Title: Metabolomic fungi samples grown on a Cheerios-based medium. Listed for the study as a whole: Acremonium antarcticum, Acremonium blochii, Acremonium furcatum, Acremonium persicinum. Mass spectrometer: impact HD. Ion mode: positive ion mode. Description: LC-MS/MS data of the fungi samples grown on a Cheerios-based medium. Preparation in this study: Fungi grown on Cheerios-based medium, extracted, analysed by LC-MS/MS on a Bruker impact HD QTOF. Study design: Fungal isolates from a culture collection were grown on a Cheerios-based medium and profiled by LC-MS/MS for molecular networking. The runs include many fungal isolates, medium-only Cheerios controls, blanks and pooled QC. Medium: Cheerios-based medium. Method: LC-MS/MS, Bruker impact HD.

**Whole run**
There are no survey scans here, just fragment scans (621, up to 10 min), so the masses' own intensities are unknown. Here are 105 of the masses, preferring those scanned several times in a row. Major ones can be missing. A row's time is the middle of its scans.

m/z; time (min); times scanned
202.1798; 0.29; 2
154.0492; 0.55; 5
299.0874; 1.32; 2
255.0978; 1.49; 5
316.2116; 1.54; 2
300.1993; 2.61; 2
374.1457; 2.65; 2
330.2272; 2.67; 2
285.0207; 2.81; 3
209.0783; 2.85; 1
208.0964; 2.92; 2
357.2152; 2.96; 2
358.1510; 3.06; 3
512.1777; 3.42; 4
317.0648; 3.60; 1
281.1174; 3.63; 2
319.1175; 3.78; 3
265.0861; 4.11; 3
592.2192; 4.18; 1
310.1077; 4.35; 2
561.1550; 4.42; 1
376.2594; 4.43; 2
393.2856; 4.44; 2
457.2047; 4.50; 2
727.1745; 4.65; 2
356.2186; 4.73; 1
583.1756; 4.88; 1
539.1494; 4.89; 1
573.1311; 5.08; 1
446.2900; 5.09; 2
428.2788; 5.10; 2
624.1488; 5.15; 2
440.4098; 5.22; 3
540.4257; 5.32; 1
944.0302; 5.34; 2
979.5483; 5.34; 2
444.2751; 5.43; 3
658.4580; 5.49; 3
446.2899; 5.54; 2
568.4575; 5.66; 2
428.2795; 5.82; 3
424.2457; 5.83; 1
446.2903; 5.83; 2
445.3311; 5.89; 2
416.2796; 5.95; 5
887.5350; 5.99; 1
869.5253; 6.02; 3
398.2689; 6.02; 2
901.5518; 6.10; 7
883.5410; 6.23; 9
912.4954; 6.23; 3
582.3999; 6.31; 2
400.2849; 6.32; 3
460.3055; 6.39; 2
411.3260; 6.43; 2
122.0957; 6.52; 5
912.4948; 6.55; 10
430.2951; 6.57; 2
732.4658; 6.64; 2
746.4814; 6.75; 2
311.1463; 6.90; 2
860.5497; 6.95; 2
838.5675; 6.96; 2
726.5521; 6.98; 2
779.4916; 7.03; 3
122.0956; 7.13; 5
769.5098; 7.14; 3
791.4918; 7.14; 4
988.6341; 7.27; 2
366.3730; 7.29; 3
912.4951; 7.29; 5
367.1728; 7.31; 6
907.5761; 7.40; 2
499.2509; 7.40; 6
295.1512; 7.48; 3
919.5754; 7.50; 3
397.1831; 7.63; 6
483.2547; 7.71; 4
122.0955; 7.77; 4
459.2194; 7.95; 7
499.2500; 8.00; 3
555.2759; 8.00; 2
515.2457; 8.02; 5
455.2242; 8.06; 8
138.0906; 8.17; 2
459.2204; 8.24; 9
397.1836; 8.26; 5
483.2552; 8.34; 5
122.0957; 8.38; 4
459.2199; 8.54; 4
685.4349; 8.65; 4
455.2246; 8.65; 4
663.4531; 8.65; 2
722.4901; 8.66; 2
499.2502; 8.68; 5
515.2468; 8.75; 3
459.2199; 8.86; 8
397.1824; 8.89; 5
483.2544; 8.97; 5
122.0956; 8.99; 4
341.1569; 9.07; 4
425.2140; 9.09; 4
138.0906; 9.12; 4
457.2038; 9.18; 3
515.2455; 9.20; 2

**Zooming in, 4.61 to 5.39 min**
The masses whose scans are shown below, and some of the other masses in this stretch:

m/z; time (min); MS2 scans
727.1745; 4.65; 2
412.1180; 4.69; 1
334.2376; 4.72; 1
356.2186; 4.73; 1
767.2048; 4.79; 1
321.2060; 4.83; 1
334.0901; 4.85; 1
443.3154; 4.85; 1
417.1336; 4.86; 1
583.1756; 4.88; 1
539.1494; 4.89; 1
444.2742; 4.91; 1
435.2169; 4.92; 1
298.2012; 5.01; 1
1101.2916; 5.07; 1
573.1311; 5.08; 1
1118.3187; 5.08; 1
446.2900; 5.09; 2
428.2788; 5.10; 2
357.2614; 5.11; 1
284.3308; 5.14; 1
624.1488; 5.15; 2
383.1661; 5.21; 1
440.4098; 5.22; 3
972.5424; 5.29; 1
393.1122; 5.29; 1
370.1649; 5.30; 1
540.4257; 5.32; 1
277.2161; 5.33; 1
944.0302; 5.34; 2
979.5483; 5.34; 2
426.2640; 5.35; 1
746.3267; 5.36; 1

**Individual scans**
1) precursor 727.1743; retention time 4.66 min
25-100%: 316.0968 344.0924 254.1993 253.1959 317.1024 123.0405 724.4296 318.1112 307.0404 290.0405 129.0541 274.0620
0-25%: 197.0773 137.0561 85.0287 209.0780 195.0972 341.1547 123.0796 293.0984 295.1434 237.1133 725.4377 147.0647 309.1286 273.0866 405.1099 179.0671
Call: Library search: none. No confident formula. Low-mass fragments fit 147.0647 C6H11O4+, 129.0541 C6H9O3+, 85.0287 C4H5O2+.

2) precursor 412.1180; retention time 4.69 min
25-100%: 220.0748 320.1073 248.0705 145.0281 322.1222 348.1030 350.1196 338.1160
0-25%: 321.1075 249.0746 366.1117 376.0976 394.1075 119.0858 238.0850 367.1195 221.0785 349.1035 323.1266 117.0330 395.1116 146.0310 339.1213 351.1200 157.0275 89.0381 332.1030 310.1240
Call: Tentative composition C25H18NO5+.
Peak formulas, by exact mass: 394.1075 C25H16NO4+ (H2O lost) | 367.1195 C24H17NO3+• | 366.1117 C24H16NO3+ (CH2O2 lost) | 338.1160 C23H16NO2+ (C2H2O3 lost) | 322.1222 C23H16NO+ (C2H2O4 lost) | 248.0705 C16H10NO2+ | 238.0850 C15H12NO2+ | 220.0748 C15H10NO+ | 145.0281 C9H5O2+ | 117.0330 C8H5O+ | 89.0381 C7H5+

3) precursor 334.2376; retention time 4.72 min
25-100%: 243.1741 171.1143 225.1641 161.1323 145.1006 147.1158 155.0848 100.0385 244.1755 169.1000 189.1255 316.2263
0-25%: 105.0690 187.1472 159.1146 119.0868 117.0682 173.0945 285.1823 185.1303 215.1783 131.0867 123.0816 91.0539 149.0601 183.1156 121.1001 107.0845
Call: Ion formula C20H32NO3+; adduct and structure open.
Peak formulas, by exact mass: 316.2263 C20H30NO2+ (H2O lost) | 243.1741 C17H23O+ (C3H9NO2 lost) | 215.1783 C16H23+ | 187.1472 C14H19+ | 183.1156 C14H15+ | 173.0945 C12H13O+ | 169.1000 C13H13+ | 161.1323 C12H17+ | 155.0848 C12H11+ | 149.0601 C9H9O2+ | 147.1158 C11H15+ | 145.1006 C11H13+ | 121.1001 C9H13+ | 107.0845 C8H11+ | 105.0690 C8H9+ | 100.0385 C4H6NO2+ | 91.0539 C7H7+

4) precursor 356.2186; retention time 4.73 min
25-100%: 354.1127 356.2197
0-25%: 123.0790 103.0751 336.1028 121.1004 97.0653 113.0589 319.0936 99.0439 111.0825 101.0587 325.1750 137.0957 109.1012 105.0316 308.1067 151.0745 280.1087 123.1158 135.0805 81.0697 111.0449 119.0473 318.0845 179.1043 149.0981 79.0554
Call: Ion formula C20H31NNaO3+; adduct and structure open. This ion alone may not settle the call.

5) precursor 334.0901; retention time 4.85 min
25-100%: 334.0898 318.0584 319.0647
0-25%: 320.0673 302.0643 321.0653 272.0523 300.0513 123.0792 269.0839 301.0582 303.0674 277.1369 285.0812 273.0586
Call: C20H16NO2S+; most likely C20H15NO2S as [M+H]+. No structure assigned.
Peak formulas, by exact mass: 334.0898 C20H16NO2S+ (precursor) | 319.0647 C19H13NO2S+• | 318.0584 C19H12NO2S+ (CH4 lost)

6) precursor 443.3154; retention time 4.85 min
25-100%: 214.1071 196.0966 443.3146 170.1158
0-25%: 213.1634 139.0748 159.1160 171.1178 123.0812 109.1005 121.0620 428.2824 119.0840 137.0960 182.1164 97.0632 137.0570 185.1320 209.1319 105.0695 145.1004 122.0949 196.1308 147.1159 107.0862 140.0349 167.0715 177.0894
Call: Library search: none. No confident formula. Low-mass fragments fit 159.1160 C12H15+, 147.1159 C11H15+, 145.1004 C11H13+, 137.0960 C9H13O+, 109.1005 C8H13+, 105.0695 C8H9+.

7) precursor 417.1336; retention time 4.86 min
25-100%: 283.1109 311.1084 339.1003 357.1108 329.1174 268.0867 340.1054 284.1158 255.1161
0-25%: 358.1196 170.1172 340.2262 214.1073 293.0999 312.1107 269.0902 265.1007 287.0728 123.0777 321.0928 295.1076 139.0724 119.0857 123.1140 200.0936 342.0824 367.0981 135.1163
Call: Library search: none. No confident formula. Precursor loses C2H4O2 to 357.1108. Low-mass fragments fit 170.1172 C9H16NO2+, 135.1163 C10H15+, 119.0857 C9H11+.

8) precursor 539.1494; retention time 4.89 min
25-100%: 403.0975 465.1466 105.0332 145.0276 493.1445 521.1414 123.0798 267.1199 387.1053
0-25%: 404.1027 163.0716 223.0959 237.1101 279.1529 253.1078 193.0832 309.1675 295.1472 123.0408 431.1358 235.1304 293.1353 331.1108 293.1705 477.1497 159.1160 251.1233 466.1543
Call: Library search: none. No confident formula. Precursor loses C2H2O3 to 465.1466. Low-mass fragments fit 159.1160 C12H15+.

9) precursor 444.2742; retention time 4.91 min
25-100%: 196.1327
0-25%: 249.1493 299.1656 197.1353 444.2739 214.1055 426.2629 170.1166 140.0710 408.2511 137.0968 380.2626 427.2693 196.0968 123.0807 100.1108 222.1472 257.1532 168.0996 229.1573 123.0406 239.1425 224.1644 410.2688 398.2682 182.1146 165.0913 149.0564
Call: Tentative composition C26H38NO5+.
Peak formulas, by exact mass: 444.2739 C26H38NO5+ (precursor) | 426.2629 C26H36NO4+ (H2O lost) | 408.2511 C26H34NO3+ (2 H2O lost) | 257.1532 C17H21O2+ | 249.1493 C18H19N+• | 239.1425 C17H19O+ | 229.1573 C16H21O+ | 222.1472 C13H20NO2+ | 196.1327 C11H18NO2+ | 196.0968 C10H14NO3+ | 170.1166 C9H16NO2+ | 140.0710 C7H10NO2+ | 100.1108 C6H14N+

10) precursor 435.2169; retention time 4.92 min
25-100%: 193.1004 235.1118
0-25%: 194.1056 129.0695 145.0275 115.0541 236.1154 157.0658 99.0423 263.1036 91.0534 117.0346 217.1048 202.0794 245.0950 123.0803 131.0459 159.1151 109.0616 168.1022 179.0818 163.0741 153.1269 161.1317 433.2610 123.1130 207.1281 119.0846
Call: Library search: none. No confident formula. Low-mass fragments fit 129.0695 C10H9+, 115.0541 C9H7+, 91.0534 C7H7+.

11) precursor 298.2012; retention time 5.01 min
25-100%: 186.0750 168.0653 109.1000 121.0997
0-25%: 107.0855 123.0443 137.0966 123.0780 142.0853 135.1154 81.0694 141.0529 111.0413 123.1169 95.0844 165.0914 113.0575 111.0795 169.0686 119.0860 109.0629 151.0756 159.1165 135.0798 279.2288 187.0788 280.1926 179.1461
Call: Ion formula C16H28NO4+; adduct and structure open.
Peak formulas, by exact mass: 186.0750 C8H12NO4+ | 168.0653 C8H10NO3+ | 159.1165 C12H15+ | 151.0756 C9H11O2+ | 142.0853 C7H12NO2+ | 135.1154 C10H15+ | 135.0798 C9H11O+ | 123.1169 C9H15+ | 119.0860 C9H11+ | 111.0795 C7H11O+ | 109.1000 C8H13+ | 107.0855 C8H11+ | 95.0844 C7H11+ | 81.0694 C6H9+

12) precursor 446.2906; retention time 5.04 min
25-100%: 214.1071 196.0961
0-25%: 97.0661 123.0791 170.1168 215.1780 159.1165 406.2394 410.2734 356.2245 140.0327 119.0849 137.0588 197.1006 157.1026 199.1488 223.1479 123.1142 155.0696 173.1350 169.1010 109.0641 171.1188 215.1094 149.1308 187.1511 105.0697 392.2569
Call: Tentative composition C26H40NO5+.
Peak formulas, by exact mass: 392.2569 C26H34NO2+ (3 H2O lost) | 223.1479 C17H19+ | 215.1780 C16H23+ | 214.1071 C10H16NO4+ | 196.0961 C10H14NO3+ | 170.1168 C9H16NO2+ | 169.1010 C13H13+ | 159.1165 C12H15+ | 155.0696 C8H11O3+ | 137.0588 C8H9O2+ | 119.0849 C9H11+ | 109.0641 C7H9O+ | 105.0697 C8H9+

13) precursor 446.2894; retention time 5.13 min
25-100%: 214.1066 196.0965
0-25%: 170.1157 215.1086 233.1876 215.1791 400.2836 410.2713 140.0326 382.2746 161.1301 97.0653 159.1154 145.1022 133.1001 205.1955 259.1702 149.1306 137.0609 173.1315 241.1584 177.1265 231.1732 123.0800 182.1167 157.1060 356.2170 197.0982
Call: Tentative composition C26H40NO5+. This ion alone may not settle the call.
Peak formulas, by exact mass: 400.2836 C25H38NO3+ (CH2O2 lost) | 241.1584 C17H21O+ | 231.1732 C16H23O+ | 215.1791 C16H23+ | 214.1066 C10H16NO4+ | 196.0965 C10H14NO3+ | 182.1167 C10H16NO2+ | 177.1265 C12H17O+ | 173.1315 C13H17+ | 159.1154 C12H15+ | 133.1001 C10H13+ | 97.0653 C6H9O+

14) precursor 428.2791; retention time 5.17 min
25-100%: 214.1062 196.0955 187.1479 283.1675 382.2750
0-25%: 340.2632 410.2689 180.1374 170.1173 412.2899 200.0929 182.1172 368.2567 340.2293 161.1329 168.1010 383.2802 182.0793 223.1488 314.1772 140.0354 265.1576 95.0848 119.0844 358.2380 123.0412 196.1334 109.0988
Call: Ion formula C26H38NO4+; adduct and structure open.
Peak formulas, by exact mass: 410.2689 C26H36NO3+ (H2O lost) | 368.2567 C24H34NO2+ (C2H4O2 lost) | 340.2632 C23H34NO+ (C3H4O3 lost) | 283.1675 C19H23O2+ | 265.1576 C19H21O+ | 214.1062 C10H16NO4+ | 196.1334 C11H18NO2+ | 196.0955 C10H14NO3+ | 187.1479 C14H19+ | 182.1172 C10H16NO2+ | 180.1374 C11H18NO+ | 170.1173 C9H16NO2+ | 168.1010 C9H14NO2+ | 119.0844 C9H11+ | 95.0848 C7H11+

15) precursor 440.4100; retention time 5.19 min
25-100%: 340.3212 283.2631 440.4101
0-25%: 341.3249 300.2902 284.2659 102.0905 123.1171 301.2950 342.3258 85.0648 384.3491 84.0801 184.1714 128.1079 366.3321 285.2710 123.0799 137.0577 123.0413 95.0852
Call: C27H54NO3+; most likely C27H53NO3 as [M+H]+. No structure assigned.
Peak formulas, by exact mass: 440.4101 C27H54NO3+ (precursor) | 340.3212 C21H42NO2+ | 283.2631 C18H35O2+ | 102.0905 C5H12NO+
Structure candidates for C27H53NO3 [M+H]+, most likely first: CCCCCCCCCCCCCCCC(=O)OCCN1C(C)(C)CC(O)CC1(C)C (in silico), p=0.20 | other, p=0.80

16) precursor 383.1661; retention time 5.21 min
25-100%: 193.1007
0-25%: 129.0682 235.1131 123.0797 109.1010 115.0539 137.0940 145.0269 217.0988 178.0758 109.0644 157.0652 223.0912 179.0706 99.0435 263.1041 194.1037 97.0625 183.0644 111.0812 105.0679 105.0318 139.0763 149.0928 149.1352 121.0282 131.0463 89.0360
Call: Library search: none. No confident formula. Low-mass fragments fit 115.0539 C9H7+, 109.1010 C8H13+, 109.0644 C7H9O+, 99.0435 C5H7O2+.

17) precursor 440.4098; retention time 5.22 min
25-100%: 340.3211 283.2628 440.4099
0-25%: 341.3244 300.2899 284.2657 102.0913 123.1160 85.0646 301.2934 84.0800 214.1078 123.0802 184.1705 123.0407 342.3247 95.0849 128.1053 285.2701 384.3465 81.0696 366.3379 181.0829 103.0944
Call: C27H54NO3+; most likely C27H53NO3 as [M+H]+. No structure assigned.
Peak formulas, by exact mass: 440.4099 C27H54NO3+ (precursor) | 340.3211 C21H42NO2+ | 300.2899 C18H38NO2+ | 283.2628 C18H35O2+ | 123.1160 C9H15+ | 102.0913 C5H12NO+ | 85.0646 C5H9O+
Structure candidates for C27H53NO3 [M+H]+, most likely first: CCCCCCCCCCCCCCCC(=O)OCCN1C(C)(C)CC(O)CC1(C)C (in silico), p=0.20 | other, p=0.80

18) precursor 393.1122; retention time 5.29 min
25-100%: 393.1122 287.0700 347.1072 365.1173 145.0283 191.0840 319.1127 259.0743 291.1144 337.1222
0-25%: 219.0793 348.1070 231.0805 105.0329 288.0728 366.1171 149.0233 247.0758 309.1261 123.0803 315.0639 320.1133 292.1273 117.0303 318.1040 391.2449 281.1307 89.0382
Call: C26H17O4+; most likely C26H16O4 as [M+H]+. No structure assigned.
Peak formulas, by exact mass: 393.1122 C26H17O4+ (precursor) | 365.1173 C25H17O3+ (CO lost) | 337.1222 C24H17O2+ (C2O2 lost) | 318.1040 C24H14O+• | 315.0639 C20H11O4+ (C6H6 lost) | 309.1261 C23H17O+ (C3O3 lost) | 291.1144 C23H15+ | 287.0700 C19H11O3+ | 259.0743 C18H11O2+ | 231.0805 C17H11O+ | 219.0793 C16H11O+ | 191.0840 C15H11+ | 149.0233 C8H5O3+ | 145.0283 C9H5O2+ | 105.0329 C7H5O+ | 89.0382 C7H5+
Structure candidates for C26H16O4 [M+H]+, most likely first: 5-Hydroxy-3,4,7-triphenyl-2,6-benzofurandione, O=C1C(=O)C(c2ccccc2)=c2c(-c3ccccc3)c(O)oc2=C1c1ccccc1, p=0.55 | 2,7-bis(4-hydroxyphenyl)phenanthrene-9,10-dione, O=C1C(=O)c2cc(-c3ccc(O)cc3)ccc2-c2ccc(-c3ccc(O)cc3)cc21, p=0.05 | other, p=0.40

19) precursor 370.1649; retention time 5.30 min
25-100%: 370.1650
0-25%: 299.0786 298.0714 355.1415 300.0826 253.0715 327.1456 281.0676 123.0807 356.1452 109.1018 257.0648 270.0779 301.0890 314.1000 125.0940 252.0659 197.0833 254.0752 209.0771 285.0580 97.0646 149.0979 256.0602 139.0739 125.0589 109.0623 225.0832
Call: Tentative composition C21H24NO5+.
Peak formulas, by exact mass: 370.1650 C21H24NO5+ (precursor) | 355.1415 C20H21NO5+• | 327.1456 C19H21NO4+• | 314.1000 C17H16NO5+ (C4H8 lost) | 299.0786 C16H13NO5+• | 281.0676 C16H11NO4+• | 256.0602 C14H10NO4+ | 253.0715 C15H11NO3+• | 139.0739 C8H11O2+ | 125.0589 C7H9O2+ | 97.0646 C6H9O+

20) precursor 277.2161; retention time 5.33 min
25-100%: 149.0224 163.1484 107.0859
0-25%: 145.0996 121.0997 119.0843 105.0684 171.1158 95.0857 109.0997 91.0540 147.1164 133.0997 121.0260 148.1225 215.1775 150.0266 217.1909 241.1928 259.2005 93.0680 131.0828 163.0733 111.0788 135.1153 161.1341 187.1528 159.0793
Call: Ion formula C18H29O2+; adduct and structure open. Some main peaks are unassigned, so the spectrum may be mixed.

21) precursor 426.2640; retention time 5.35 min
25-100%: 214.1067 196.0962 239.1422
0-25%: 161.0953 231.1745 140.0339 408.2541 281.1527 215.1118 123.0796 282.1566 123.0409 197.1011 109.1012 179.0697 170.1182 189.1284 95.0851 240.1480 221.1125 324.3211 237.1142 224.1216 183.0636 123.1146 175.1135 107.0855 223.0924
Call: Tentative composition C26H36NO4+.
Peak formulas, by exact mass: 281.1527 C19H21O2+ | 239.1422 C17H19O+ | 214.1067 C10H16NO4+ | 196.0962 C10H14NO3+ | 183.0636 C9H11O4+ | 179.0697 C10H11O3+ | 161.0953 C11H13O+ | 140.0339 C6H6NO3+ | 109.1012 C8H13+ | 107.0855 C8H11+ | 95.0851 C7H11+

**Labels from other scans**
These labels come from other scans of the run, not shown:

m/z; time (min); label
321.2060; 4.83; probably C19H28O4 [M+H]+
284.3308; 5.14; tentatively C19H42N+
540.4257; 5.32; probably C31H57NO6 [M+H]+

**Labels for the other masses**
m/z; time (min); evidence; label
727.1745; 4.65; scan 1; unlabelled
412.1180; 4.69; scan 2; tentatively C25H18NO5+
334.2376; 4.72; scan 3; C20H32NO3+
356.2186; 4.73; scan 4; probably C20H31NNaO3+
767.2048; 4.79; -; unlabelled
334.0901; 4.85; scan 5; probably C20H15NO2S [M+H]+
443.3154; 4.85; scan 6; unlabelled
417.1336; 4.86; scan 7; unlabelled
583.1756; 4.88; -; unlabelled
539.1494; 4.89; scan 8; unlabelled
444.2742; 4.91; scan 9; tentatively C26H38NO5+
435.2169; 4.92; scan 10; unlabelled
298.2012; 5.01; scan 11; C16H28NO4+
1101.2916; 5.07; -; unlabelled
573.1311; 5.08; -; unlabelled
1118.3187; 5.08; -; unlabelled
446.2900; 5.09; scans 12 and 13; tentatively C26H40NO5+
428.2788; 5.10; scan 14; C26H38NO4+
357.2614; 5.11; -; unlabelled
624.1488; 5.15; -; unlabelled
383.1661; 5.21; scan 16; unlabelled
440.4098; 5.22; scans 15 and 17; probably C27H53NO3 [M+H]+
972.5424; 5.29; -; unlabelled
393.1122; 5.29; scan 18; probably C26H16O4 [M+H]+
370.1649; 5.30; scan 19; tentatively C21H24NO5+
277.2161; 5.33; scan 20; probably C18H29O2+ (the spectrum may be mixed)
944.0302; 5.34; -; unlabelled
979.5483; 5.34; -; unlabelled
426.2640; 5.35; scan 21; tentatively C26H36NO4+
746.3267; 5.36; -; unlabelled